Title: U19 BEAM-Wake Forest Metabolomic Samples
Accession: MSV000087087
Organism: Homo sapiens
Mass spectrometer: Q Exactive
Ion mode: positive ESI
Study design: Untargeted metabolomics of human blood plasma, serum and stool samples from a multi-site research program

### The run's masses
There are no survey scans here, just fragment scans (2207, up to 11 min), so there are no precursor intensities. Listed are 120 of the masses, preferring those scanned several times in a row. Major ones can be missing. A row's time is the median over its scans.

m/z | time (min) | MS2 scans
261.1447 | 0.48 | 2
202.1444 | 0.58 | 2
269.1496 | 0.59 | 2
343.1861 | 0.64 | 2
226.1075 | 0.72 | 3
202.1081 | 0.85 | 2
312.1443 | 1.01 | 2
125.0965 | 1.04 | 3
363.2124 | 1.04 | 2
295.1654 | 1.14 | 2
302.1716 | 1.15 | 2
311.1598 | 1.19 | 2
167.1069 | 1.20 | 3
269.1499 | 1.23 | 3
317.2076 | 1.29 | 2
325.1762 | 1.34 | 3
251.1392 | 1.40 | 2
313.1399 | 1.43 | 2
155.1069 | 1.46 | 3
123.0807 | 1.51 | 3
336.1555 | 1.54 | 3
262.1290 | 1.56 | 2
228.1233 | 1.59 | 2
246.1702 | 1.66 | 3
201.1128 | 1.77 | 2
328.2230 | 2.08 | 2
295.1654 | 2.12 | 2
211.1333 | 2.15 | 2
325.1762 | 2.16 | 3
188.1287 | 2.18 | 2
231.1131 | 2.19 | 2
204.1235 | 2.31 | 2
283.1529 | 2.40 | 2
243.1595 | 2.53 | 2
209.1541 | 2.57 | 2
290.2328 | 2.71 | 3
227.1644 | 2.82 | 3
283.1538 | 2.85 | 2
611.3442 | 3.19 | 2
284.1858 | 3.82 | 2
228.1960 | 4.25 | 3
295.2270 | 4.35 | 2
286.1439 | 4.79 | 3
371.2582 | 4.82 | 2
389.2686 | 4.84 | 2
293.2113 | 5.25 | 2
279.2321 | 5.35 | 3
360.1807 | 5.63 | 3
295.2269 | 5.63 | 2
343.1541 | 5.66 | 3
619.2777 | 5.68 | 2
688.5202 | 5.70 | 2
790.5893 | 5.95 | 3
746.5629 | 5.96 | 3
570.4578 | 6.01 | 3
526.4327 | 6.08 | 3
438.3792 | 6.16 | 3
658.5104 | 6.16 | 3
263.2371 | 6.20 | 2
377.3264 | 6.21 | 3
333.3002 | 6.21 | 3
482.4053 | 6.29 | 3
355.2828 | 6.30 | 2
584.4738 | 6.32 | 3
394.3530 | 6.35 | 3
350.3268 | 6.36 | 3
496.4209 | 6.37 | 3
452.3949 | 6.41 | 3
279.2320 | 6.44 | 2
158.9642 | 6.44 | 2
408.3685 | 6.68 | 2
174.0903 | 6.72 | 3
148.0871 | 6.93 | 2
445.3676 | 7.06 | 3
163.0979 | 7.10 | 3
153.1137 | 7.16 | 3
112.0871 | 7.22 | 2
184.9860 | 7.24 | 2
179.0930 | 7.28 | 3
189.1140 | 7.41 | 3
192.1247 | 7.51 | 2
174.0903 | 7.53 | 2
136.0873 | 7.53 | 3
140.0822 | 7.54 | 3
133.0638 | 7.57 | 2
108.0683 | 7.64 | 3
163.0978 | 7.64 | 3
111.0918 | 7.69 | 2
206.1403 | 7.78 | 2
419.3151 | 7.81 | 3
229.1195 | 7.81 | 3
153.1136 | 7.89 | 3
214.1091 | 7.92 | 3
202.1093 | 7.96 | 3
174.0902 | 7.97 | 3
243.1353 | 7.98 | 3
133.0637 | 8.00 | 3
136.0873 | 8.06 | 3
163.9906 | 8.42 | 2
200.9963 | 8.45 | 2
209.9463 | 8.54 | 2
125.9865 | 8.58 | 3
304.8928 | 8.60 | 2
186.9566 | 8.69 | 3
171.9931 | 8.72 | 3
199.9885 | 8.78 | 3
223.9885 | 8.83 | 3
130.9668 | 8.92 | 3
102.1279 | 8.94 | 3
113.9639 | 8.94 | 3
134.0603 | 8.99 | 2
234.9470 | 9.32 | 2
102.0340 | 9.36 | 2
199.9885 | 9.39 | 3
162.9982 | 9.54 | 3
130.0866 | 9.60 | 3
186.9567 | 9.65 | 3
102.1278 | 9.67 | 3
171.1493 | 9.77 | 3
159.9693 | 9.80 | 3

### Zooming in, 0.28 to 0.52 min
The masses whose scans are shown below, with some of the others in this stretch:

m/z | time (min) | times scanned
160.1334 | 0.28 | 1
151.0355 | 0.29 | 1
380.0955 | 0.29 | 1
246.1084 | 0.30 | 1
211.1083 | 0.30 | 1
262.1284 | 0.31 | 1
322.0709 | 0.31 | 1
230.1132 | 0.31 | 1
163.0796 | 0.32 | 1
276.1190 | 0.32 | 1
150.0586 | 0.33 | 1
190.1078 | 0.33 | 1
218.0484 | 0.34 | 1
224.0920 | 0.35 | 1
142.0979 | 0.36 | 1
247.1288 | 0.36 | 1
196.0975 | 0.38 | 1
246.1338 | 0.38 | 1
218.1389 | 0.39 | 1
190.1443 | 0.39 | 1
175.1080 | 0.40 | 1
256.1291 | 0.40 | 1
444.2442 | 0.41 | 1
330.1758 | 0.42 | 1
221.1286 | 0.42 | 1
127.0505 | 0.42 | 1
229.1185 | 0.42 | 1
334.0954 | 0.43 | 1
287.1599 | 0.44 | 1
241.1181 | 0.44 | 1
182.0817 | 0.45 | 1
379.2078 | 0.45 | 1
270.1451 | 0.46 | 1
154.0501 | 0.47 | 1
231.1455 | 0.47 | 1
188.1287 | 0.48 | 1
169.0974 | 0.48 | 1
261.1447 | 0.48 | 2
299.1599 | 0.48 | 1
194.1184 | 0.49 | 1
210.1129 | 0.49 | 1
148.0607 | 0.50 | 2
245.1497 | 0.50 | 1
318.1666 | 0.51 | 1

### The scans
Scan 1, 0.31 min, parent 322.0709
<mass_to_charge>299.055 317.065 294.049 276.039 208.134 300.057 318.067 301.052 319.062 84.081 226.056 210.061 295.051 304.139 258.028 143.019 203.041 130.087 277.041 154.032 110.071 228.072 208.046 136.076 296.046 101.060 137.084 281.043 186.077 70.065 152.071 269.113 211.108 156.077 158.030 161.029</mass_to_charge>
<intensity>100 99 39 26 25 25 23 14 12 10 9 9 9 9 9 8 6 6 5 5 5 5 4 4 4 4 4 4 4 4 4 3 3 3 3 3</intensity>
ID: Fragments with one fitting formula: 130.087 C6H12NO2+, 84.081 C5H10N+.

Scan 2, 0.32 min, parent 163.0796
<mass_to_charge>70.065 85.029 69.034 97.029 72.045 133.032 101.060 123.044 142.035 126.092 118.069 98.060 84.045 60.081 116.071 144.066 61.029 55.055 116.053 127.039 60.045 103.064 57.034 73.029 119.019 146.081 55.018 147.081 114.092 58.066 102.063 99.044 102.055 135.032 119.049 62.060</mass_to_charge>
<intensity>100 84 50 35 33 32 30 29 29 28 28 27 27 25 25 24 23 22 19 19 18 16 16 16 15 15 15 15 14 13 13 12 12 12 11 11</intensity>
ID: Likely formula C6H13NO5 ([M+H-H2O]+, ion C6H12NO4+). What was isolated is the M+1 isotope of that ion. Estimated probability 0.84.

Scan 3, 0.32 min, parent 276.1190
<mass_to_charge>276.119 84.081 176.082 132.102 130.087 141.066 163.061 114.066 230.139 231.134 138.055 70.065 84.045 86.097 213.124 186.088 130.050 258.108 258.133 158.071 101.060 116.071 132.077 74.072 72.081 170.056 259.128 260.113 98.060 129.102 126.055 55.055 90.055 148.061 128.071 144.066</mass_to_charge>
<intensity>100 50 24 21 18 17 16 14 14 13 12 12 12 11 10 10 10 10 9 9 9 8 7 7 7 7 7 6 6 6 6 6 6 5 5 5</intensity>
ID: Tentative composition C10H18N3O6+. Estimated probability 0.86. Class: Carboxylic acids and derivatives.
Peak formulas, by exact mass: 276.119 C10H18N3O6+ (precursor) | 258.108 C10H16N3O5+ (loss of H2O) | 186.088 C7H12N3O3+ (loss of C3H6O3) | 176.082 C9H10N3O+ | 170.056 C6H8N3O3+ | 158.071 C9H8N3+ | 148.061 C5H10NO4+ | 144.066 C6H10NO3+ | 141.066 C6H9N2O2+ | 138.055 C7H8NO2+ | 132.102 C6H14NO2+ | 132.077 C4H10N3O2+ | 130.087 C6H12NO2+ | 130.050 C5H8NO3+ | 129.102 C6H13N2O+ | 128.071 C6H10NO2+ | 126.055 C6H8NO2+ | 116.071 C5H10NO2+ | 114.066 C4H8N3O+ | 101.060 C5H9O2+ | 98.060 C5H8NO+ | 90.055 C3H8NO2+ | 86.097 C5H12N+ | 84.081 C5H10N+ | 84.045 C4H6NO+ | 72.081 C4H10N+ | 70.065 C4H8N+ | 55.055 C4H7+

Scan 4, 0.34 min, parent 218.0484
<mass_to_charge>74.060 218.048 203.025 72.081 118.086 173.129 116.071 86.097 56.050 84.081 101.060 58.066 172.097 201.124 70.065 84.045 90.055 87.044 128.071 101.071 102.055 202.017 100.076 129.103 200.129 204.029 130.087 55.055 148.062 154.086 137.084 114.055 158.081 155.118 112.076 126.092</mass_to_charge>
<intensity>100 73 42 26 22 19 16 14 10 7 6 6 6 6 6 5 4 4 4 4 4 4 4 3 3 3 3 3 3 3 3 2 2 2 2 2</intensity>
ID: Tentative composition C8H12NO4S+. This ion alone may not settle the call. Estimated probability 0.60.
Peak formulas, by exact mass: 218.048 C8H12NO4S+ (precursor) | 203.025 C7H9NO4S+• | 118.086 C5H12NO2+ (loss of C3O2S) | 116.071 C5H10NO2+ | 101.060 C5H9O2+ | 86.097 C5H12N+ | 84.081 C5H10N+ | 84.045 C4H6NO+ | 74.060 C3H8NO+ | 72.081 C4H10N+ | 70.065 C4H8N+ | 58.066 C3H8N+ | 56.050 C3H6N+

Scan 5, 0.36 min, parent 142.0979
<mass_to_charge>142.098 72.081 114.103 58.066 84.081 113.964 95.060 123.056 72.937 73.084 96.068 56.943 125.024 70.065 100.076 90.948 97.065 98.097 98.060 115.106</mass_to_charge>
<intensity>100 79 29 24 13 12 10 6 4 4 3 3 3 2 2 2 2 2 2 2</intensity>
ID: Composition C6H12N3O+; not identified further. Estimated probability 0.95.
Peak formulas, by exact mass: 142.098 C6H12N3O+ (precursor) | 114.103 C5H12N3+ (loss of CO) | 95.060 C5H7N2+ (loss of CH5NO) | 84.081 C5H10N+ (loss of CH2N2O) | 72.081 C4H10N+ (loss of C2H2N2O) | 58.066 C3H8N+ (loss of C3H4N2O)
Possible structures for C6H11N3O [M+H]+ (probability): 2-imino-1,5,5-trimethylimidazolidin-4-one, CN1C(=N)NC(=O)C1(C)C: 31% | none of these: 69%

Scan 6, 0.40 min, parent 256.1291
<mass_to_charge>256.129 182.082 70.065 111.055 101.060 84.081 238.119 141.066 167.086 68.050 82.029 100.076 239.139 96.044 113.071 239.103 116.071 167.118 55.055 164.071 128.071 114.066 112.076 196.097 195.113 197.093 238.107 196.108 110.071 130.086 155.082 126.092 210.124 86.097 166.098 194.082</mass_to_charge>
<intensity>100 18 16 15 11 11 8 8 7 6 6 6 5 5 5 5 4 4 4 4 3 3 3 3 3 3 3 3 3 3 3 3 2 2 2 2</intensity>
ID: C11H18N3O4+ fits the precursor's mass; [M+H]+ of C11H17N3O4. Structure not assigned.
Peak formulas, by exact mass: 256.129 C11H18N3O4+ (precursor) | 239.103 C11H15N2O4+ (loss of NH3) | 238.119 C11H16N3O3+ (loss of H2O) | 210.124 C10H16N3O2+ (loss of CH2O2) | 197.093 C9H13N2O3+ (loss of C2H5NO) | 196.108 C9H14N3O2+ (loss of C2H4O2) | 196.097 C10H14NO3+ (loss of CH4N2O) | 195.113 C10H15N2O2+ (loss of CH3NO2) | 194.082 C10H12NO3+ (loss of CH6N2O) | 182.082 C9H12NO3+ (loss of C2H6N2O) | 167.118 C9H15N2O+ (loss of C2H3NO3) | 166.098 C8H12N3O+ (loss of C3H6O3) | 164.071 C9H10NO2+ (loss of C2H8N2O2) | 155.082 C7H11N2O2+ | 141.066 C6H9N2O2+ | 130.086 C6H12NO2+ | 128.071 C6H10NO2+ | 126.092 C7H12NO+ | 116.071 C5H10NO2+ | 114.066 C4H8N3O+ | 113.071 C5H9N2O+ | 112.076 C6H10NO+ | 111.055 C5H7N2O+ | 110.071 C5H8N3+ | 101.060 C5H9O2+ | 100.076 C5H10NO+ | 96.044 C5H6NO+ | 86.097 C5H12N+ | 84.081 C5H10N+ | 82.029 C4H4NO+ | 70.065 C4H8N+ | 68.050 C4H6N+ | 55.055 C4H7+

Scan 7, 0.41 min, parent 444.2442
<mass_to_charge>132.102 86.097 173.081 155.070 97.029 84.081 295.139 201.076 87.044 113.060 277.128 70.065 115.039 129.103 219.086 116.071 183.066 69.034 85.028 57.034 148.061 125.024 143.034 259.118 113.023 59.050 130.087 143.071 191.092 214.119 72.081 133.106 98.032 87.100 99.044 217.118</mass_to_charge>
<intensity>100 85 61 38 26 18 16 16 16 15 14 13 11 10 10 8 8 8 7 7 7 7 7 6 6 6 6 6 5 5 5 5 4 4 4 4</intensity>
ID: Formula candidates: C18H38NO11+, score 0.86. If C18H38NO11+: fragment formulas: 295.139 C12H23O8+, 219.086 C9H15O6+, 201.076 C9H13O5+, 191.092 C8H15O5+, 183.066 C9H11O4+, 173.081 C8H13O4+, 155.070 C8H11O3+, 143.071 C7H11O3+, 143.034 C6H7O4+, 125.024 C6H5O3+, 115.039 C5H7O3+, 113.060 C6H9O2+, 113.023 C5H5O3+, 97.029 C5H5O2+, 87.044 C4H7O2+, 85.028 C4H5O2+, 69.034 C4H5O+, 59.050 C3H7O+, 57.034 C3H5O+.

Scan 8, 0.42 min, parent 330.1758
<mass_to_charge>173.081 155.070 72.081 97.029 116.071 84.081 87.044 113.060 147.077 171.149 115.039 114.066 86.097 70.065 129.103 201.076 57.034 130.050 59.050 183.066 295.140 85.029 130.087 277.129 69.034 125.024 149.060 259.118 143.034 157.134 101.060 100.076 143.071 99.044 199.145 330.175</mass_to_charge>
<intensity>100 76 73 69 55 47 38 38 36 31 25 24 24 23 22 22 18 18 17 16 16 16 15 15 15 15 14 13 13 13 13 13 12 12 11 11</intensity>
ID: Composition C12H28NO9+; not identified further. Estimated probability 0.94.
Peak formulas, by exact mass: 330.175 C12H28NO9+ (precursor) | 295.140 C12H23O8+ (loss of H2O + NH3) | 277.129 C12H21O7+ (loss of 2 H2O + NH3) | 259.118 C12H19O6+ | 201.076 C9H13O5+ | 183.066 C9H11O4+ | 173.081 C8H13O4+ | 155.070 C8H11O3+ | 149.060 C9H9O2+ | 143.071 C7H11O3+ | 143.034 C6H7O4+ | 125.024 C6H5O3+ | 115.039 C5H7O3+ | 113.060 C6H9O2+ | 101.060 C5H9O2+ | 99.044 C5H7O2+ | 97.029 C5H5O2+ | 87.044 C4H7O2+ | 85.029 C4H5O2+ | 69.034 C4H5O+ | 59.050 C3H7O+ | 57.034 C3H5O+

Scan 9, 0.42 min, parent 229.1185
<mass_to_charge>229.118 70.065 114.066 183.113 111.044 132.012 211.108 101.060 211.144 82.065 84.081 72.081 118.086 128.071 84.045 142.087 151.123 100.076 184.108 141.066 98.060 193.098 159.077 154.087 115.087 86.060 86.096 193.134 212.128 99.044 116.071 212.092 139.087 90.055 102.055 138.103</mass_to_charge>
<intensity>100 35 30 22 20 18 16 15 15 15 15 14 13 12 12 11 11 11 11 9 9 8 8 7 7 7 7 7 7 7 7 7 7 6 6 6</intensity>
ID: Likely formula C10H16N2O4 ([M+H]+, ion C10H17N2O4+). Estimated probability 0.84.
Peak formulas, by exact mass: 229.118 C10H17N2O4+ (precursor) | 212.092 C10H14NO4+ (loss of NH3) | 211.108 C10H15N2O3+ (loss of H2O) | 193.098 C10H13N2O2+ (loss of 2 H2O) | 183.113 C9H15N2O2+ (loss of CH2O2) | 159.077 C6H11N2O3+ (loss of C4H6O) | 154.087 C8H12NO2+ (loss of C2H5NO2) | 151.123 C9H15N2+ (loss of CH2O4) | 142.087 C7H12NO2+ (loss of C3H5NO2) | 141.066 C6H9N2O2+ (loss of C4H8O2) | 139.087 C7H11N2O+ (loss of C3H6O3) | 128.071 C6H10NO2+ | 118.086 C5H12NO2+ | 115.087 C5H11N2O+ | 111.044 C6H7O2+ | 102.055 C4H8NO2+ | 101.060 C5H9O2+ | 100.076 C5H10NO+ | 99.044 C5H7O2+ | 98.060 C5H8NO+ | 90.055 C3H8NO2+ | 86.096 C5H12N+ | 86.060 C4H8NO+ | 84.081 C5H10N+ | 84.045 C4H6NO+ | 82.065 C5H8N+ | 72.081 C4H10N+ | 70.065 C4H8N+

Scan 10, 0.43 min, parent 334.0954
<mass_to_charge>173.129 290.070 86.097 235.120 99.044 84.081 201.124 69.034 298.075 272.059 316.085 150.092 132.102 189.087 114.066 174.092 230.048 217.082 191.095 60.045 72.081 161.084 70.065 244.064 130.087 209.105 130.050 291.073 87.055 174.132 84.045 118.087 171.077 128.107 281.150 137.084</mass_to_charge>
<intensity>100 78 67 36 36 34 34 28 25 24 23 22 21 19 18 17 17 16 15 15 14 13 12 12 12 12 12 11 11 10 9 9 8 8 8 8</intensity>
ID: Formula candidates: C16H17ClN3O3+, score 0.67; C15H17N3O4P+, score 0.23. The first would be C16H16ClN3O3 as [M+H]+. If C16H17ClN3O3+: peaks explained: 316.085 C16H15ClN3O2+, 298.075 C16H13ClN3O+, 290.070 C14H13ClN3O2+, 272.059 C14H11ClN3O+, 244.064 C13H11ClN3+, 230.048 C12H9ClN3+, 174.092 C11H12NO+, 171.077 C7H11N2O3+, 150.092 C9H12NO+, 130.087 C6H12NO2+, 130.050 C5H8NO3+, 118.087 C5H12NO2+, 114.066 C4H8N3O+, 99.044 C5H7O2+, 87.055 C3H7N2O+, 86.097 C5H12N+, 84.081 C5H10N+, 84.045 C4H6NO+, 72.081 C4H10N+, 70.065 C4H8N+, 69.034 C4H5O+, 60.045 C2H6NO+. Precursor loses H2O to 316.085, 2 H2O to 298.075.

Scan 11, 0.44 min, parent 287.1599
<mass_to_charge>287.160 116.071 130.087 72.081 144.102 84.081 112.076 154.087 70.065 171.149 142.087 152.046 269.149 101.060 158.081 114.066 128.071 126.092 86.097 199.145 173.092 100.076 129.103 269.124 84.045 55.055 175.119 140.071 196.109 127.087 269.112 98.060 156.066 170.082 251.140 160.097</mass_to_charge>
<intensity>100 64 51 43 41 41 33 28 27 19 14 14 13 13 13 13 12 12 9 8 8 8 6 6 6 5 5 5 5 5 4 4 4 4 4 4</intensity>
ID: Likely formula C13H22N2O5 ([M+H]+, ion C13H23N2O5+). Estimated probability 0.77. Class: Carboxylic acids and derivatives.
Peak formulas, by exact mass: 287.160 C13H23N2O5+ (precursor) | 269.149 C13H21N2O4+ (loss of H2O) | 251.140 C13H19N2O3+ (loss of 2 H2O) | 199.145 C10H19N2O2+ (loss of C3H4O3) | 173.092 C7H13N2O3+ | 171.149 C9H19N2O+ | 170.082 C8H12NO3+ | 160.097 C7H14NO3+ | 158.081 C7H12NO3+ | 156.066 C7H10NO3+ | 154.087 C8H12NO2+ | 144.102 C7H14NO2+ | 142.087 C7H12NO2+ | 140.071 C7H10NO2+ | 130.087 C6H12NO2+ | 129.103 C6H13N2O+ | 128.071 C6H10NO2+ | 127.087 C6H11N2O+ | 126.092 C7H12NO+ | 116.071 C5H10NO2+ | 112.076 C6H10NO+ | 101.060 C5H9O2+ | 100.076 C5H10NO+ | 98.060 C5H8NO+ | 86.097 C5H12N+ | 84.081 C5H10N+ | 84.045 C4H6NO+ | 72.081 C4H10N+ | 70.065 C4H8N+ | 55.055 C4H7+

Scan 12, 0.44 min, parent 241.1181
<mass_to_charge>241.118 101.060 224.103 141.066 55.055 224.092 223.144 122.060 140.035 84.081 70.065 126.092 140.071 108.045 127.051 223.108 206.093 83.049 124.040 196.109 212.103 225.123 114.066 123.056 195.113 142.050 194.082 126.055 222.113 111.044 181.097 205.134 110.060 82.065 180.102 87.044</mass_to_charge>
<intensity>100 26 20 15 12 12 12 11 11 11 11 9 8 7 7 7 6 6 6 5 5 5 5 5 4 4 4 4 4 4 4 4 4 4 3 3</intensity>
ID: Tentative composition C11H17N2O4+. Estimated probability 0.71.
Peak formulas, by exact mass: 241.118 C11H17N2O4+ (precursor) | 224.092 C11H14NO4+ (loss of NH3) | 223.108 C11H15N2O3+ (loss of H2O) | 195.113 C10H15N2O2+ (loss of CH2O2) | 194.082 C10H12NO3+ (loss of CH5NO) | 181.097 C9H13N2O2+ (loss of C2H4O2) | 180.102 C10H14NO2+ (loss of CH3NO2) | 142.050 C6H8NO3+ (loss of C5H9NO) | 141.066 C6H9N2O2+ | 140.071 C7H10NO2+ | 140.035 C6H6NO3+ | 127.051 C5H7N2O2+ | 126.092 C7H12NO+ | 126.055 C6H8NO2+ | 124.040 C6H6NO2+ | 123.056 C6H7N2O+ | 122.060 C7H8NO+ | 111.044 C6H7O2+ | 110.060 C6H8NO+ | 108.045 C6H6NO+ | 101.060 C5H9O2+ | 87.044 C4H7O2+ | 84.081 C5H10N+ | 83.049 C5H7O+ | 82.065 C5H8N+ | 70.065 C4H8N+ | 55.055 C4H7+

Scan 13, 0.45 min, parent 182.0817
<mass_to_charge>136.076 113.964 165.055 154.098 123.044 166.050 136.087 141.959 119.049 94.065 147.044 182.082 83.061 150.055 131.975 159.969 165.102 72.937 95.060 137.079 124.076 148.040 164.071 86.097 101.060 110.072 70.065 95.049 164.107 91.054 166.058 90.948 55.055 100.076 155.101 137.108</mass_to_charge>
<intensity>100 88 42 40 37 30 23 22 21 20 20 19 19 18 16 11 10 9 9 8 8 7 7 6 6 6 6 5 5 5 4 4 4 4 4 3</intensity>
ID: [M+H]+ of C9H11NO3, probably Tyrosine, NC(Cc1ccc(O)cc1)C(=O)O. Estimated probability 0.90. Class: Carboxylic acids and derivatives.
Peak formulas, by exact mass: 182.082 C9H12NO3+ (precursor) | 166.050 C8H8NO3+ (loss of CH4) | 165.055 C9H9O3+ (loss of NH3) | 164.071 C9H10NO2+ (loss of H2O) | 150.055 C8H8NO2+ (loss of CH4O) | 148.040 C8H6NO2+ | 147.044 C9H7O2+ (loss of H2O + NH3) | 136.076 C8H10NO+ tyrosine immonium | 124.076 C7H10NO+ (loss of C2H2O2) | 123.044 C7H7O2+ (loss of C2H5NO) | 119.049 C8H7O+ (loss of CH5NO2) | 101.060 C5H9O2+ (loss of C4H3NO) | 100.076 C5H10NO+ (loss of C4H2O2) | 95.049 C6H7O+ (*c1ccc(O)cc1) | 94.065 C6H8N+ (loss of C3H4O3) | 91.054 C7H7+ benzyl/tropylium | 70.065 C4H8N+ | 55.055 C4H7+
Possible structures for C9H11NO3 [M+H]+ (probability): Tyrosine, NC(Cc1ccc(O)cc1)C(=O)O: 90% | none of these: 10%

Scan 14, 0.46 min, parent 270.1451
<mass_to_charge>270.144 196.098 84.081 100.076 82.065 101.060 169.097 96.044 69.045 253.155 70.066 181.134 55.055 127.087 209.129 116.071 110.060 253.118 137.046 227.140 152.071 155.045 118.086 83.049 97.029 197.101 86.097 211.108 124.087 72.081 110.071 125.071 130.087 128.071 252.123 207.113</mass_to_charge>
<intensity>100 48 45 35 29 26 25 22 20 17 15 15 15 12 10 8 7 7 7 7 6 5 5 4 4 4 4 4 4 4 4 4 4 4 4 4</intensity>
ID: Tentative composition C12H20N3O4+. Estimated probability 0.63.
Peak formulas, by exact mass: 270.144 C12H20N3O4+ (precursor) | 253.118 C12H17N2O4+ (loss of NH3) | 227.140 C11H19N2O3+ (loss of HNCO) | 211.108 C10H15N2O3+ (loss of C2H5NO) | 209.129 C11H17N2O2+ (loss of CH3NO2) | 207.113 C11H15N2O2+ (loss of CH5NO2) | 196.098 C10H14NO3+ (loss of C2H6N2O) | 181.134 C10H17N2O+ (loss of C2H3NO3) | 169.097 C8H13N2O2+ | 155.045 C6H7N2O3+ | 152.071 C8H10NO2+ | 130.087 C6H12NO2+ | 128.071 C6H10NO2+ | 127.087 C6H11N2O+ | 125.071 C6H9N2O+ | 124.087 C6H10N3+ | 118.086 C5H12NO2+ | 116.071 C5H10NO2+ | 110.071 C5H8N3+ | 110.060 C6H8NO+ | 101.060 C5H9O2+ | 100.076 C5H10NO+ | 97.029 C5H5O2+ | 96.044 C5H6NO+ | 86.097 C5H12N+ | 84.081 C5H10N+ | 83.049 C5H7O+ | 82.065 C5H8N+ | 72.081 C4H10N+ | 70.066 C4H8N+ | 69.045 C3H5N2+ | 55.055 C4H7+

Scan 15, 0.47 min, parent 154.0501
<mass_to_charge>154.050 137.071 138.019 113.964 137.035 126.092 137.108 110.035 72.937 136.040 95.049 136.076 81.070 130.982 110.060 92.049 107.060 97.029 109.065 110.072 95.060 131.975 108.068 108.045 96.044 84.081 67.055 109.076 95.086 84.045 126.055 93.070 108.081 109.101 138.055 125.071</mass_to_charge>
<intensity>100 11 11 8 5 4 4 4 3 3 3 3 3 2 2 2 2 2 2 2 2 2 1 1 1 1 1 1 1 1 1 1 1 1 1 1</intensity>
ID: Likely formula C7H7NO3 ([M+H]+, ion C7H8NO3+).

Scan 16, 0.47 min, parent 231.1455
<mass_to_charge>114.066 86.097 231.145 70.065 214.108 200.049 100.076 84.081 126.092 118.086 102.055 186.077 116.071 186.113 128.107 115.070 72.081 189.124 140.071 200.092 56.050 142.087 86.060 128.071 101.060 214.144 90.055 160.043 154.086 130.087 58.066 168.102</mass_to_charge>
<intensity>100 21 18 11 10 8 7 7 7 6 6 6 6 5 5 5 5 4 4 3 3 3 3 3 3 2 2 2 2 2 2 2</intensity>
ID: Likely formula C9H18N4O3 ([M+H]+, ion C9H19N4O3+). Estimated probability 0.95. Class: Carboxylic acids and derivatives.
Peak formulas, by exact mass: 231.145 C9H19N4O3+ (precursor) | 189.124 C8H17N2O3+ (loss of CH2N2) | 128.107 C7H14NO+ | 126.092 C7H12NO+ | 118.086 C5H12NO2+ | 114.066 C4H8N3O+ | 102.055 C4H8NO2+ | 100.076 C5H10NO+ | 86.097 C5H12N+ | 84.081 C5H10N+ | 72.081 C4H10N+ | 70.065 C4H8N+
Possible structures for C9H18N4O3 [M+H]+ (probability): CC(C)C(NC(=O)CN(C)C(=N)N)C(=O)O: 19% | CC(NC(=N)N)C(=O)NC(C(=O)O)C(C)C (in silico): 5% | none of these: 76%

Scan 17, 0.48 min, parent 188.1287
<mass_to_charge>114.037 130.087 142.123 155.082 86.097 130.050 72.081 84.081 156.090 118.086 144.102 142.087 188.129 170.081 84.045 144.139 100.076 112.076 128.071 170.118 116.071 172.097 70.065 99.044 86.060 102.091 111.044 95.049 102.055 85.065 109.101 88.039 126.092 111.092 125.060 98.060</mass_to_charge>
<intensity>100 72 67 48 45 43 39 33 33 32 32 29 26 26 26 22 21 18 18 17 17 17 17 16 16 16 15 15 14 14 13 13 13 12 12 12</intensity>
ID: Tentative composition C9H18NO3+. Estimated probability 0.80.
Peak formulas, by exact mass: 188.129 C9H18NO3+ (precursor) | 172.097 C8H14NO3+ (loss of CH4) | 170.118 C9H16NO2+ (loss of H2O) | 144.139 C8H18NO+ (loss of CO2) | 144.102 C7H14NO2+ (loss of C2H4O) | 142.123 C8H16NO+ (loss of CH2O2) | 142.087 C7H12NO2+ (loss of C2H6O) | 130.087 C6H12NO2+ (loss of C3H6O) | 130.050 C5H8NO3+ (loss of C4H10) | 128.071 C6H10NO2+ (loss of C3H8O) | 126.092 C7H12NO+ (loss of C2H6O2) | 125.060 C7H9O2+ | 118.086 C5H12NO2+ (loss of C4H6O) | 116.071 C5H10NO2+ (loss of C4H8O) | 112.076 C6H10NO+ (loss of C3H8O2) | 111.044 C6H7O2+ | 109.101 C8H13+ (loss of CH5NO3) | 102.091 C5H12NO+ (loss of C4H6O2) | 102.055 C4H8NO2+ (loss of C5H10O) | 100.076 C5H10NO+ (loss of C4H8O2) | 99.044 C5H7O2+ (loss of C4H11NO) | 98.060 C5H8NO+ (loss of C4H10O2) | 95.049 C6H7O+ | 88.039 C3H6NO2+ | 86.097 C5H12N+ | 86.060 C4H8NO+ | 85.065 C5H9O+ | 84.081 C5H10N+ | 84.045 C4H6NO+ | 72.081 C4H10N+ | 70.065 C4H8N+

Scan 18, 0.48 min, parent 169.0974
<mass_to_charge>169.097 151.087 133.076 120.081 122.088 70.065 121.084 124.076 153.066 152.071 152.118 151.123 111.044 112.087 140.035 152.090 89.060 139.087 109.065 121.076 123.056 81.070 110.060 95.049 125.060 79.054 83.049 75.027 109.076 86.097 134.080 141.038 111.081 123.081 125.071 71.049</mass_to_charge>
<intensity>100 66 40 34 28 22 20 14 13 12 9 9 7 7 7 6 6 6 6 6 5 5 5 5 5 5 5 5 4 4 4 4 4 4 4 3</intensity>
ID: Composition C8H13N2O2+; not identified further. Estimated probability 1.00.
Peak formulas, by exact mass: 169.097 C8H13N2O2+ (precursor) | 153.066 C7H9N2O2+ (loss of CH4) | 152.071 C8H10NO2+ (loss of NH3) | 151.087 C8H11N2O+ (loss of H2O) | 139.087 C7H11N2O+ (loss of CH2O) | 133.076 C8H9N2+ (loss of 2 H2O) | 125.071 C6H9N2O+ (loss of C2H4O) | 125.060 C7H9O2+ (loss of CH4N2) | 124.076 C7H10NO+ (loss of CH3NO) | 123.056 C6H7N2O+ (loss of C2H6O) | 121.076 C7H9N2+ (loss of CH4O2) | 111.081 C7H11O+ (loss of CH2N2O) | 111.044 C6H7O2+ (loss of C2H6N2) | 110.060 C6H8NO+ (loss of C2H5NO) | 109.076 C6H9N2+ (loss of C2H4O2) | 109.065 C7H9O+ (loss of CH4N2O) | 95.049 C6H7O+ (loss of C2H6N2O) | 86.097 C5H12N+ (loss of C3HNO2) | 83.049 C5H7O+ (loss of C3H6N2O) | 81.070 C6H9+ (loss of C2H4N2O2) | 79.054 C6H7+ (loss of C2H6N2O2) | 71.049 C4H7O+ (loss of C4H6N2O) | 70.065 C4H8N+ (loss of C4H5NO2)

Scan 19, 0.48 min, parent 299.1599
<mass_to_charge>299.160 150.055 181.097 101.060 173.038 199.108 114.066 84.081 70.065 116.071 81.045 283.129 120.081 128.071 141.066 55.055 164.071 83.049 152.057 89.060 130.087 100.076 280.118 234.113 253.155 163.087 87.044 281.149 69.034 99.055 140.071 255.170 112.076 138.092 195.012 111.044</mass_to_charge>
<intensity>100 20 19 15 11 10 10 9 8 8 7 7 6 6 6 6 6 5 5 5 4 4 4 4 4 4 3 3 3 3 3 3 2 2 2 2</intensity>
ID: Likely formula C14H22N2O5 ([M+H]+, ion C14H23N2O5+). This scan alone may not settle the call. Estimated probability 0.72.
Peak formulas, by exact mass: 299.160 C14H23N2O5+ (precursor) | 283.129 C13H19N2O5+ (loss of CH4) | 281.149 C14H21N2O4+ (loss of H2O) | 255.170 C13H23N2O3+ (loss of CO2) | 253.155 C13H21N2O3+ (loss of CH2O2) | 234.113 C13H16NO3+ | 199.108 C9H15N2O3+ | 181.097 C9H13N2O2+ | 164.071 C9H10NO2+ | 163.087 C9H11N2O+ | 150.055 C8H8NO2+ | 141.066 C6H9N2O2+ | 140.071 C7H10NO2+ | 138.092 C8H12NO+ | 130.087 C6H12NO2+ | 128.071 C6H10NO2+ | 120.081 C8H10N+ | 116.071 C5H10NO2+ | 112.076 C6H10NO+ | 111.044 C6H7O2+ | 101.060 C5H9O2+ | 100.076 C5H10NO+ | 99.055 C4H7N2O+ | 89.060 C4H9O2+ | 87.044 C4H7O2+ | 84.081 C5H10N+ | 83.049 C5H7O+ | 81.045 C4H5N2+ | 70.065 C4H8N+ | 69.034 C4H5O+ | 55.055 C4H7+

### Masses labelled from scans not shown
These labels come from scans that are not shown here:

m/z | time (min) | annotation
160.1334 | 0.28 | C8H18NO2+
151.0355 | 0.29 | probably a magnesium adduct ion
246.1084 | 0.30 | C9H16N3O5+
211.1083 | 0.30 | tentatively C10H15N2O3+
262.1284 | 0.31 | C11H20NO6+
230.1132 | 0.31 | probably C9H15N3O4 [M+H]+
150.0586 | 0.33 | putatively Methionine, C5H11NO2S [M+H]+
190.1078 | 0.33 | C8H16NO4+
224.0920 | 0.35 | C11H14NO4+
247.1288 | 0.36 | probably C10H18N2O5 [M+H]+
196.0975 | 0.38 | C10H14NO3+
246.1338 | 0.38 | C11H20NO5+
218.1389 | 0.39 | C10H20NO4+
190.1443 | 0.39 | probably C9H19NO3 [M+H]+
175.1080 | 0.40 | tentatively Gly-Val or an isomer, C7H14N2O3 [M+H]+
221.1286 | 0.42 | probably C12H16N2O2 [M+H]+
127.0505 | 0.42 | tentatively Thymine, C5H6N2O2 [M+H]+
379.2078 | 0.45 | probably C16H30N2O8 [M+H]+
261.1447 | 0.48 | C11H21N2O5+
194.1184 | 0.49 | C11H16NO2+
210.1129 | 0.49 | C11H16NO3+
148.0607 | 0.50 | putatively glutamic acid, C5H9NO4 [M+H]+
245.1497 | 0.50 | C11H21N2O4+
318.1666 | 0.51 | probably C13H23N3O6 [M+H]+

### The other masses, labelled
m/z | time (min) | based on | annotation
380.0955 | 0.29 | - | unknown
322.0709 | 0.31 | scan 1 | unknown
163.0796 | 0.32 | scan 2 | perhaps an isotope peak of C6H12NO4+
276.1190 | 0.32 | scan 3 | tentatively C10H18N3O6+
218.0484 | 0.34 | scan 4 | tentatively C8H12NO4S+
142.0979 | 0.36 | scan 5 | C6H12N3O+
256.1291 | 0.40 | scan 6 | probably C11H17N3O4 [M+H]+
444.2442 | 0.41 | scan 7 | unknown
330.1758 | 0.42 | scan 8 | C12H28NO9+
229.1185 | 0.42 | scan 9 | probably C10H16N2O4 [M+H]+
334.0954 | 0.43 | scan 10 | unknown
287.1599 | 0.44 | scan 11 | probably C13H22N2O5 [M+H]+
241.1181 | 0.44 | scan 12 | tentatively C11H17N2O4+
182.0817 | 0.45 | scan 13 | likely Tyrosine, C9H11NO3 [M+H]+
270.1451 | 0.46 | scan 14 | tentatively C12H20N3O4+
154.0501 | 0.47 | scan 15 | probably C7H7NO3 [M+H]+
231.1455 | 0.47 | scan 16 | probably C9H18N4O3 [M+H]+
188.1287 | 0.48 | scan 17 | tentatively C9H18NO3+
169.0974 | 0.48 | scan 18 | C8H13N2O2+
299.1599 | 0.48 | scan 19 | probably C14H22N2O5 [M+H]+